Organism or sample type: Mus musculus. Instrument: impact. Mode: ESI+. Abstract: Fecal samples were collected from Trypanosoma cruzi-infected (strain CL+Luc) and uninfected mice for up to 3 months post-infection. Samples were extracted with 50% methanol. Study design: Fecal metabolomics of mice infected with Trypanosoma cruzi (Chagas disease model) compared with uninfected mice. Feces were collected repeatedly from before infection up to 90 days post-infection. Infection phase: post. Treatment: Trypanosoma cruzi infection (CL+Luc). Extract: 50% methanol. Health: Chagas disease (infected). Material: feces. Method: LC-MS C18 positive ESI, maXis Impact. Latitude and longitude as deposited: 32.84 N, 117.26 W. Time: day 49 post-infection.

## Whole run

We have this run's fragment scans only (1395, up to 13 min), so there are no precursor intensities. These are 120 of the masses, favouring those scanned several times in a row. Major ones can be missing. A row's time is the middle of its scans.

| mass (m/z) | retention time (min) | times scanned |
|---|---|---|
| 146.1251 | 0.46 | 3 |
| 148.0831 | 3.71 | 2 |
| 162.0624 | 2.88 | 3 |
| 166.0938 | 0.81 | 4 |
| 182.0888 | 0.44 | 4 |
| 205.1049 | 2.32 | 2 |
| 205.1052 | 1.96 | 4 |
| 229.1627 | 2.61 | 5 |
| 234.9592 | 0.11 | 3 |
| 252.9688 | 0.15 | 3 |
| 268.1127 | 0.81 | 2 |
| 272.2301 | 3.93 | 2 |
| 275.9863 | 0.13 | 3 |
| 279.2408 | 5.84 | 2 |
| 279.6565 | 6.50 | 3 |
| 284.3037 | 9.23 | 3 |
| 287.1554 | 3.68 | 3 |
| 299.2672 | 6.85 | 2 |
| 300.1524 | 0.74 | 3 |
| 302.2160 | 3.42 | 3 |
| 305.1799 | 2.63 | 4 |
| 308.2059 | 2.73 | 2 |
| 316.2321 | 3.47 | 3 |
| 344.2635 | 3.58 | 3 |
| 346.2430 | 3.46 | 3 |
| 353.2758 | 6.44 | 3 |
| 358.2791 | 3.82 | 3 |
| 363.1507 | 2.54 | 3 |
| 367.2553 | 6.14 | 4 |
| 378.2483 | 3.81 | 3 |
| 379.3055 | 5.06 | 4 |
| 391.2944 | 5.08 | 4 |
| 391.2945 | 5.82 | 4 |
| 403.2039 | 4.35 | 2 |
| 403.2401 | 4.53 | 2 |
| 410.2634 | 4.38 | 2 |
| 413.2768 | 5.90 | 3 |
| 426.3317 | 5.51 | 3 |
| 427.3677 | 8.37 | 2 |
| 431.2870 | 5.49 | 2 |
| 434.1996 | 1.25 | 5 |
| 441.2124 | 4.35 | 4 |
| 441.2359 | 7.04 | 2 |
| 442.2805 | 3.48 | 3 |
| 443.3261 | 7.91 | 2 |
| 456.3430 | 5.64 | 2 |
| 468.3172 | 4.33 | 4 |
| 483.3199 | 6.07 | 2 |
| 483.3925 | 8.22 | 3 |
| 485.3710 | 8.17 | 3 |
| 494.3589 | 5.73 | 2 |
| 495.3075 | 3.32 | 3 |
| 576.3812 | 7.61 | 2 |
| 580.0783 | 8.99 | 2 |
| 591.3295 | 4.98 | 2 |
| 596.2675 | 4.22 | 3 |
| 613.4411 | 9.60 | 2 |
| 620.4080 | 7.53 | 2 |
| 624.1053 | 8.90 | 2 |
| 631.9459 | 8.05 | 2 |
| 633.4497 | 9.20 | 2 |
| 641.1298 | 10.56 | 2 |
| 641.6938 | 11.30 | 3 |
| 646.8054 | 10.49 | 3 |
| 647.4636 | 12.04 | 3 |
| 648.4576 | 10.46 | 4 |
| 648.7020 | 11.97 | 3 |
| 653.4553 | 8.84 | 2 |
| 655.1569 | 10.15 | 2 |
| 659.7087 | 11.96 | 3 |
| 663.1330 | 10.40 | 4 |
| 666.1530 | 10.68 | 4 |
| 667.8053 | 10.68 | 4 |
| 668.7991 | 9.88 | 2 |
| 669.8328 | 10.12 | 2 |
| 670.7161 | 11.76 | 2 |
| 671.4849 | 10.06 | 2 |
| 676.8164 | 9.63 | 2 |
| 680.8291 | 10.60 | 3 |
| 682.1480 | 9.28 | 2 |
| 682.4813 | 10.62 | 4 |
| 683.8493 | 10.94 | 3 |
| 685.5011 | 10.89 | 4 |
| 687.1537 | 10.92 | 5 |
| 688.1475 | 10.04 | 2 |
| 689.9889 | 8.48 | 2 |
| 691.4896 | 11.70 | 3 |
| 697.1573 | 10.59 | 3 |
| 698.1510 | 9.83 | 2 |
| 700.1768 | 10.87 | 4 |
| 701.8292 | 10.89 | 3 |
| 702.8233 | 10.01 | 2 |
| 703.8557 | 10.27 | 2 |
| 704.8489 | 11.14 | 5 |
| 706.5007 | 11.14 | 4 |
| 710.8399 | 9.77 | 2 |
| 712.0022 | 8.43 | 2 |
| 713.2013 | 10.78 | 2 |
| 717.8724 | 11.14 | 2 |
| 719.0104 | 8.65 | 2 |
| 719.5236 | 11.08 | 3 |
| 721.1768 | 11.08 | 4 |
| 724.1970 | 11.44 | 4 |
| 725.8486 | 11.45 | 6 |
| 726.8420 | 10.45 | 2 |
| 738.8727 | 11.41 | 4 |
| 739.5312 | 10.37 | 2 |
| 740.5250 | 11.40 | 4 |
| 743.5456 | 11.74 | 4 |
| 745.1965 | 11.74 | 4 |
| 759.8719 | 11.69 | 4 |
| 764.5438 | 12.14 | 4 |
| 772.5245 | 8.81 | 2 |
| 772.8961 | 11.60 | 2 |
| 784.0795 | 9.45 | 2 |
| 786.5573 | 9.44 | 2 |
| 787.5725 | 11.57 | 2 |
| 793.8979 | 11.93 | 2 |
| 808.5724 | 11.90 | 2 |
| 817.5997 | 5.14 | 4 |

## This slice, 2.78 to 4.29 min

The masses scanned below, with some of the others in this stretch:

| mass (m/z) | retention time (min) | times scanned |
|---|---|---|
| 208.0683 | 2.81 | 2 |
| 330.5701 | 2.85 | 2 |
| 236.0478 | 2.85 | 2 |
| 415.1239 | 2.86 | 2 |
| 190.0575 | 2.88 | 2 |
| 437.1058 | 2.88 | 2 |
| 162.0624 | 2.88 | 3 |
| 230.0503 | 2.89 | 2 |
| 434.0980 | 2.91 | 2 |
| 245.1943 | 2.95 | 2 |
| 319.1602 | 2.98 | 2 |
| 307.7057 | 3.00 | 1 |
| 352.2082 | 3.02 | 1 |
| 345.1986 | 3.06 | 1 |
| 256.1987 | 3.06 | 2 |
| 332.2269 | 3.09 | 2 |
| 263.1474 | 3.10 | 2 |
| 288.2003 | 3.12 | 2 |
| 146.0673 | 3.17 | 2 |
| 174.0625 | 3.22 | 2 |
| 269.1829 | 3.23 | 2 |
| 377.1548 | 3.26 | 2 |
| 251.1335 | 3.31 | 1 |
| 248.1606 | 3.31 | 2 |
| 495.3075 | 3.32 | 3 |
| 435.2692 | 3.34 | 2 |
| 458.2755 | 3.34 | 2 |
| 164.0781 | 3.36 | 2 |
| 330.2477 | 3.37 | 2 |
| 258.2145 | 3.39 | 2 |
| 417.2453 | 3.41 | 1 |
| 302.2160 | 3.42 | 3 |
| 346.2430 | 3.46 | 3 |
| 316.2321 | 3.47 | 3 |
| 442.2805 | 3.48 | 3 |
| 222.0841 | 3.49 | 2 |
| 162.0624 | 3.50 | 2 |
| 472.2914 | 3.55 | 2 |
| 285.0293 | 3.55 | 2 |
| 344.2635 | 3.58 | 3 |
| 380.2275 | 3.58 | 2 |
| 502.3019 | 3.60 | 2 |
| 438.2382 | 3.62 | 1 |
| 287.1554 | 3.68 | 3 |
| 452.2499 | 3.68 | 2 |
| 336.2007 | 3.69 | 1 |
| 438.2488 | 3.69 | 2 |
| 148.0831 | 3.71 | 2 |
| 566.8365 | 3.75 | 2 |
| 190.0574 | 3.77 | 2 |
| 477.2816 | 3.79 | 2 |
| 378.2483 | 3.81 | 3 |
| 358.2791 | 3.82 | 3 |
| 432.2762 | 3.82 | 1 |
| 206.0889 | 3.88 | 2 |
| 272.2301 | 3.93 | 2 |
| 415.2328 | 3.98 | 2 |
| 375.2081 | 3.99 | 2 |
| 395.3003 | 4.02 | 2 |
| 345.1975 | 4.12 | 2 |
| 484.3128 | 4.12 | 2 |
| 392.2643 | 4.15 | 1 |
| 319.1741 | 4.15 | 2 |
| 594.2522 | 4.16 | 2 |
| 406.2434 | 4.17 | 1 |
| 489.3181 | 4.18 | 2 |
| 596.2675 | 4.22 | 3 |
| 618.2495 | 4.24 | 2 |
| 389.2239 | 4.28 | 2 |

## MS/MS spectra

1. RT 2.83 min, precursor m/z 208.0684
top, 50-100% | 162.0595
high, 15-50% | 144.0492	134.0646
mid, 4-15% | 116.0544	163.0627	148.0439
Level 4: C7H8F3N3O | [M+H]+.

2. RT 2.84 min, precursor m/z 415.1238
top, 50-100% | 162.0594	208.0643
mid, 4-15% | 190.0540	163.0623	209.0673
Possibly a dimer of the ion at 208.0643. Candidate ion formulas, none certain: C14H27N2O8S2+, score 0.10.

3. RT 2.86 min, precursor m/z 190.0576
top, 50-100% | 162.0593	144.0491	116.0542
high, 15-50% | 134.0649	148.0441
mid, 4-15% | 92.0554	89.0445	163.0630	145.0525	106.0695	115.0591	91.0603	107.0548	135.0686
Appears at about the same time as scan 1, and the two masses fit one molecule, C7H8F3N3O, as [M+H]+ there and [M+H-H2O]+ here. Going by this scan only: Probably not a sample metabolite as such: aluminium adduct ion, AlC10H11O2+. (p = 0.58)

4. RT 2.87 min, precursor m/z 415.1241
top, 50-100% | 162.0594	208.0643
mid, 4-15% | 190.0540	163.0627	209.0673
Possibly a dimer of the ion at 208.0643. Candidate ion formulas, none certain: C14H27N2O8S2+, score 0.11.

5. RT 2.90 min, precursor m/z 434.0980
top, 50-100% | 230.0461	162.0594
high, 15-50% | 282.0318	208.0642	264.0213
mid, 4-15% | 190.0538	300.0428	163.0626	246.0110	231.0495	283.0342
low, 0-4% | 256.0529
Candidate ion formulas, none certain: C15H21N3O10P+, score 0.31.

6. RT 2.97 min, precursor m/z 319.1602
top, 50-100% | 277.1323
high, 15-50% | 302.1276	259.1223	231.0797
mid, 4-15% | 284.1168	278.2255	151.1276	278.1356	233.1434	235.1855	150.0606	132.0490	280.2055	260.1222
Likely metal adduct ion. (p = 0.55)

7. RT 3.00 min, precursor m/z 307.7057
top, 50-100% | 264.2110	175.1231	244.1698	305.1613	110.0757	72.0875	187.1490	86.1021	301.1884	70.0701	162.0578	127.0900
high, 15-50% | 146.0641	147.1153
No confident match or formula.

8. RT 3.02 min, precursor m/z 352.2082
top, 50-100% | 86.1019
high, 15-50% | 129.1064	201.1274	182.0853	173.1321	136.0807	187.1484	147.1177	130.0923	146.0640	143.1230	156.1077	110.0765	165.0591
Small ions: 147.1177 C11H15+.

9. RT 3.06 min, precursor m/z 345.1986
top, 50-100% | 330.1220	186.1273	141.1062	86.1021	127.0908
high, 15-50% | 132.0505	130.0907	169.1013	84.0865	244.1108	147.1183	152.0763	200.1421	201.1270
Small ions: 147.1183 C11H15+.

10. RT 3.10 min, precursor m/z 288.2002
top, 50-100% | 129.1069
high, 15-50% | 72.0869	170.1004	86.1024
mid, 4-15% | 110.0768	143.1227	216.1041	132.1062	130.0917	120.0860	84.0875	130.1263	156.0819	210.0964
No annotation.

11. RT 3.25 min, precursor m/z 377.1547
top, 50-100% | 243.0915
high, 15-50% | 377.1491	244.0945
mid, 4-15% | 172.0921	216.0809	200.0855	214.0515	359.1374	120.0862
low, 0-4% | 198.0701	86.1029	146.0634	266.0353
Candidate ion formulas, none certain: C19H25N2O4S+, score 0.37.

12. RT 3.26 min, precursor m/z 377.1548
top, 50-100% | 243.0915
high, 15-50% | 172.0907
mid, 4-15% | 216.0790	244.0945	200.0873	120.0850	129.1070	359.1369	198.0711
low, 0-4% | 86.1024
Candidate ion formulas, none certain: C19H25N2O4S+, score 0.35.

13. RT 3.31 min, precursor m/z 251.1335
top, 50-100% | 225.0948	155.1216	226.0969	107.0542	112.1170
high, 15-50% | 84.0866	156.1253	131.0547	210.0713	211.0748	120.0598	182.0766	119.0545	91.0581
Not annotated.

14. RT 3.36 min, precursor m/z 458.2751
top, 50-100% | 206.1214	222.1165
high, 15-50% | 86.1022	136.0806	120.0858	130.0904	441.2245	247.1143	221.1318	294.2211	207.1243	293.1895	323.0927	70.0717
Best ion formula, uncertain: C23H40NO8+. The call may need more than this one scan. Much of the strong signal is not assigned to this ion.

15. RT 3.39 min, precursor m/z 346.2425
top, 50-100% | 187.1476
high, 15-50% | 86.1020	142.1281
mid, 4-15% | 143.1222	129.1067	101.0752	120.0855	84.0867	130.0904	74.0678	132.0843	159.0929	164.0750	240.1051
Best ion formula, uncertain: C21H32NO3+. A better scan would help confirm this. (p = 0.52).
Peak formulas, by exact mass:
187.1476: C14H19+

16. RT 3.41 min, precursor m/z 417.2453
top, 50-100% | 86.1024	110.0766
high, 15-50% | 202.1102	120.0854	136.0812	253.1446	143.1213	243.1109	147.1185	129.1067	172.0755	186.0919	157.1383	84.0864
Small ions: 147.1185 C11H15+.

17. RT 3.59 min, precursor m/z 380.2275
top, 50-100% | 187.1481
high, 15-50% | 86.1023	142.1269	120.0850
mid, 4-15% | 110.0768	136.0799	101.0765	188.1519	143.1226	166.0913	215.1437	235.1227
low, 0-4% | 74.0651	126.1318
Candidate ion formulas, none certain: C21H34NO3S+, score 0.30.

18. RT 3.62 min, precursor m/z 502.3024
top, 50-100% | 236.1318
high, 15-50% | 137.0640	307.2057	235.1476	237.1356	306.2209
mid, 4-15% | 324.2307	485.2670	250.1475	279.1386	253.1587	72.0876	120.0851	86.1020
Candidate ion formulas, none certain: C29H44NO4S+, score 0.22.

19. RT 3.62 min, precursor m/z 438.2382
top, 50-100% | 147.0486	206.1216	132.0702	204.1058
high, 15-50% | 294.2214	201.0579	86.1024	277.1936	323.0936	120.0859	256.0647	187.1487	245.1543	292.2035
Best ion formula, uncertain: C25H32N3O4+. A better scan would help confirm this. Much of the strong signal is not assigned to this ion.

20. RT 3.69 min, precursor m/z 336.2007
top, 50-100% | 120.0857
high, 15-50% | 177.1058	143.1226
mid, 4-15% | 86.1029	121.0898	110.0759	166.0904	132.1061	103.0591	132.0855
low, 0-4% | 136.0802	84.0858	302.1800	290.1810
Candidate ion formulas, none certain: C19H30NO2S+, score 0.10.

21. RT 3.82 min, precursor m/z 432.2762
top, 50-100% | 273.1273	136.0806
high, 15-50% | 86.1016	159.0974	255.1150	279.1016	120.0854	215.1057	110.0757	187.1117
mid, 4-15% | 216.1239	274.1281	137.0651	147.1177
Small ions: 147.1177 C11H15+.

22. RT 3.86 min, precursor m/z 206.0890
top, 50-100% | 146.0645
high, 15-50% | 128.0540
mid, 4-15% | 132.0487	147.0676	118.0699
Candidate ion formulas, none certain: C8H11F3N3+, score 1.00. The first would be C8H10F3N3 as [M+H]+.

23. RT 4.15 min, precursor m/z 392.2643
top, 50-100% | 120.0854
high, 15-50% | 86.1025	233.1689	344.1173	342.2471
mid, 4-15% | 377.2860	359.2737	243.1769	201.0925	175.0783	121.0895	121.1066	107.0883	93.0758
Candidate ion formulas, none certain: C23H38NO2S+, score 0.09.

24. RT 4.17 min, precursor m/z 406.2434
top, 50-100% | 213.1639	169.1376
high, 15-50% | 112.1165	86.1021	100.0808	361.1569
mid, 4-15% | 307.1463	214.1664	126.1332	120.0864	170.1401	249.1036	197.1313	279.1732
Best ion formula, uncertain: C17H37NNaO8+. This ion alone may not settle the call. Much of the strong signal is not assigned to this ion.

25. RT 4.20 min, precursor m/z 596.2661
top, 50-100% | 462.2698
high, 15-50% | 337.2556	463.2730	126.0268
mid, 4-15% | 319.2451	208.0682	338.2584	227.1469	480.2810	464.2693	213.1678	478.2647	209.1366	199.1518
[M+H]+ of C26H45NO10S2; a weak lead is 3-Sulfocholyltaurine, CC(CCC(=O)NCCS(=O)(=O)O)C1CCC2C3C(O)CC4CC(OS(=O)(=O)O)CCC4(C)C3CC(O)C12C or something close to it. (p = 0.53). Likely class: Steroids and steroid derivatives.
Possible structures for C26H45NO10S2 [M+H]+ (probability):
3-Sulfocholyltaurine, CC(CCC(=O)NCCS(=O)(=O)O)C1CCC2C3C(O)CC4CC(OS(=O)(=O)O)CCC4(C)C3CC(O)C12C: 0.40
CC(CCC(=O)NCCS(=O)(=O)O)C1CCC2C3C(OS(=O)(=O)O)CC4CC(O)CCC4(C)C3CC(O)C12C: 0.13
CC(CCC(=O)NCCS(=O)(=O)O)C1CCC2C3C(OS(=O)(=O)O)C(O)C4CC(O)CCC4(C)C3CCC12C: 0.06
not listed: 0.41
Peak formulas, by exact mass:
227.1469: C13H23OS+
213.1678: C13H25S+
209.1366: C13H21S+
199.1518: C12H23S+

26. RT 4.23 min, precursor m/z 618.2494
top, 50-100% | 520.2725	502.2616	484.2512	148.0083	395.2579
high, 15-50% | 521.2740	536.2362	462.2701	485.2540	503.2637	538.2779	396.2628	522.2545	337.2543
Elutes with scan 25, and together they fit one molecule, C26H45NO10S2, as [M+H]+ there and [M+Na]+ here. From this scan alone: Best ion formula, uncertain: C26H46NNaO10PS+. (p = 0.58).
Possible structures for C26H46NO10PS [M+Na]+ (probability):
CC(CCC(=O)NCCS(=O)(=O)O)C1CCC2C3C(O)CC4CC(OP(=O)(O)O)CCC4(C)C3CC(O)C12C: 0.15
not listed: 0.85
Peak formulas, by exact mass:
520.2725: C26H43NNaO6S+ loss of H3PO4

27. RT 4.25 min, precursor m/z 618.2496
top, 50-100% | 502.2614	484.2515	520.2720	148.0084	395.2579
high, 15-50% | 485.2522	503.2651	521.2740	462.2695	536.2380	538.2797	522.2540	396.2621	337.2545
Elutes with scan 25, and the two masses fit one molecule, C26H45NO10S2, as [M+H]+ there and [M+Na]+ here. Without that clue: Best ion formula, uncertain: C26H46NNaO10PS+. (p = 0.58).
Possible structures for C26H46NO10PS [M+Na]+ (probability):
CC(CCC(=O)NCCS(=O)(=O)O)C1CCC2C3C(O)CC4CC(OP(=O)(O)O)CCC4(C)C3CC(O)C12C: 0.15
not listed: 0.85
Peak formulas, by exact mass:
520.2720: C26H43NNaO6S+ loss of H3PO4

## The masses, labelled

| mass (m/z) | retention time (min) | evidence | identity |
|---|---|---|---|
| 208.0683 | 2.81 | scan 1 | probably C7H8F3N3O [M+H]+ |
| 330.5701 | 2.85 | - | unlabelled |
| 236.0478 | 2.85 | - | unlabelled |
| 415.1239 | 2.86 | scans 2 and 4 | unlabelled |
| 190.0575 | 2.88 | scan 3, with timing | probably [M+H-H2O]+ of the molecule that gives 208.0683 (C7H8F3N3O) |
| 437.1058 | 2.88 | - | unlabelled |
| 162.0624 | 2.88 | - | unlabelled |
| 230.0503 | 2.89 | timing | probably [M+Na]+ of the molecule that gives 208.0683 (C7H8F3N3O) |
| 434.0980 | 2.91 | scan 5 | unlabelled |
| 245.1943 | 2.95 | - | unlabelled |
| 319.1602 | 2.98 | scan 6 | probably a metal adduct ion |
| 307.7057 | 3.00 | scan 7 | unlabelled |
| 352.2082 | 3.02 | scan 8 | unlabelled |
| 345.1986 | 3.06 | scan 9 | unlabelled |
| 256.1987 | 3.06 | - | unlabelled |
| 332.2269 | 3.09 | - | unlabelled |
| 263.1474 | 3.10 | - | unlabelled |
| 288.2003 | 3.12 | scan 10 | unlabelled |
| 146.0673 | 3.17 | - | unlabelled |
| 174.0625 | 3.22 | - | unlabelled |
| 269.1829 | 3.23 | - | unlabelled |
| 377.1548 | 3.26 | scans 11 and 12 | unlabelled |
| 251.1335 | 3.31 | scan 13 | unlabelled |
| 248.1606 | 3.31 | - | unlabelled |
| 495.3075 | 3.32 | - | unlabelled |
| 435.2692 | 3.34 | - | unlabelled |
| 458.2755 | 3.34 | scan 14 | tentatively C23H40NO8+ (the spectrum may be mixed) |
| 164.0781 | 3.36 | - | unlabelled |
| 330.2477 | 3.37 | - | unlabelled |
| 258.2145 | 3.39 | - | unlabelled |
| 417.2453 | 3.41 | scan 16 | unlabelled |
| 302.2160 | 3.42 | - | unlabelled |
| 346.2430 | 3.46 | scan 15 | tentatively C21H32NO3+ |
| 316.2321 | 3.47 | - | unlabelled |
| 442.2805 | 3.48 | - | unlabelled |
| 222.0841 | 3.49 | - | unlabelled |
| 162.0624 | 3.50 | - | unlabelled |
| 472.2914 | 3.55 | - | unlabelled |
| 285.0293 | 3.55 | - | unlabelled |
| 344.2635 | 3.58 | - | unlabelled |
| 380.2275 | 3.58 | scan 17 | unlabelled |
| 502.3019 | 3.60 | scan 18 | unlabelled |
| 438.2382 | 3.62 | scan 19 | tentatively C25H32N3O4+ (the spectrum may be mixed) |
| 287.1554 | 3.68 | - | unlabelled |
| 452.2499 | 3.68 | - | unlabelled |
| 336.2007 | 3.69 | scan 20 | unlabelled |
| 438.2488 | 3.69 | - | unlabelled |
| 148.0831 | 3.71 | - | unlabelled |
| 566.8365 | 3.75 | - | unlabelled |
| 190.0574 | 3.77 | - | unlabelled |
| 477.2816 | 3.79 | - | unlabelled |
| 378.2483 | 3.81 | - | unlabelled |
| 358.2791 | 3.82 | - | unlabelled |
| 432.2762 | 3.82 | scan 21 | unlabelled |
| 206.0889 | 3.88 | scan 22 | unlabelled |
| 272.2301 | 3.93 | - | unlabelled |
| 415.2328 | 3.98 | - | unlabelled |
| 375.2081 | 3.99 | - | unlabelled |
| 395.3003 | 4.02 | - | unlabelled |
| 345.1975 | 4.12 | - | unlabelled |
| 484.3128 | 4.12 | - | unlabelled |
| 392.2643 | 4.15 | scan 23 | unlabelled |
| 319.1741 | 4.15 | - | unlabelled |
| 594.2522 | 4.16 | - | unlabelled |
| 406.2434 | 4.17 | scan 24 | tentatively C17H37NNaO8+ (the spectrum may be mixed) |
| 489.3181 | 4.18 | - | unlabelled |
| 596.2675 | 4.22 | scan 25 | tentatively 3-Sulfocholyltaurine or an isomer, C26H45NO10S2 [M+H]+ |
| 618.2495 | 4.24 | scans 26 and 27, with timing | tentatively C26H46NNaO10PS+, though it may just be [M+Na]+ of the molecule that gives 596.2675 (tentatively 3-Sulfocholyltaurine or an isomer) |
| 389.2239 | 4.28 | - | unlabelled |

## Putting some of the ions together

- At 2.81 min, 3 masses probably come from one molecule, C7H8F3N3O: 208.0683 [M+H]+, 230.0503 [M+Na]+ and 190.0575 [M+H-H2O]+.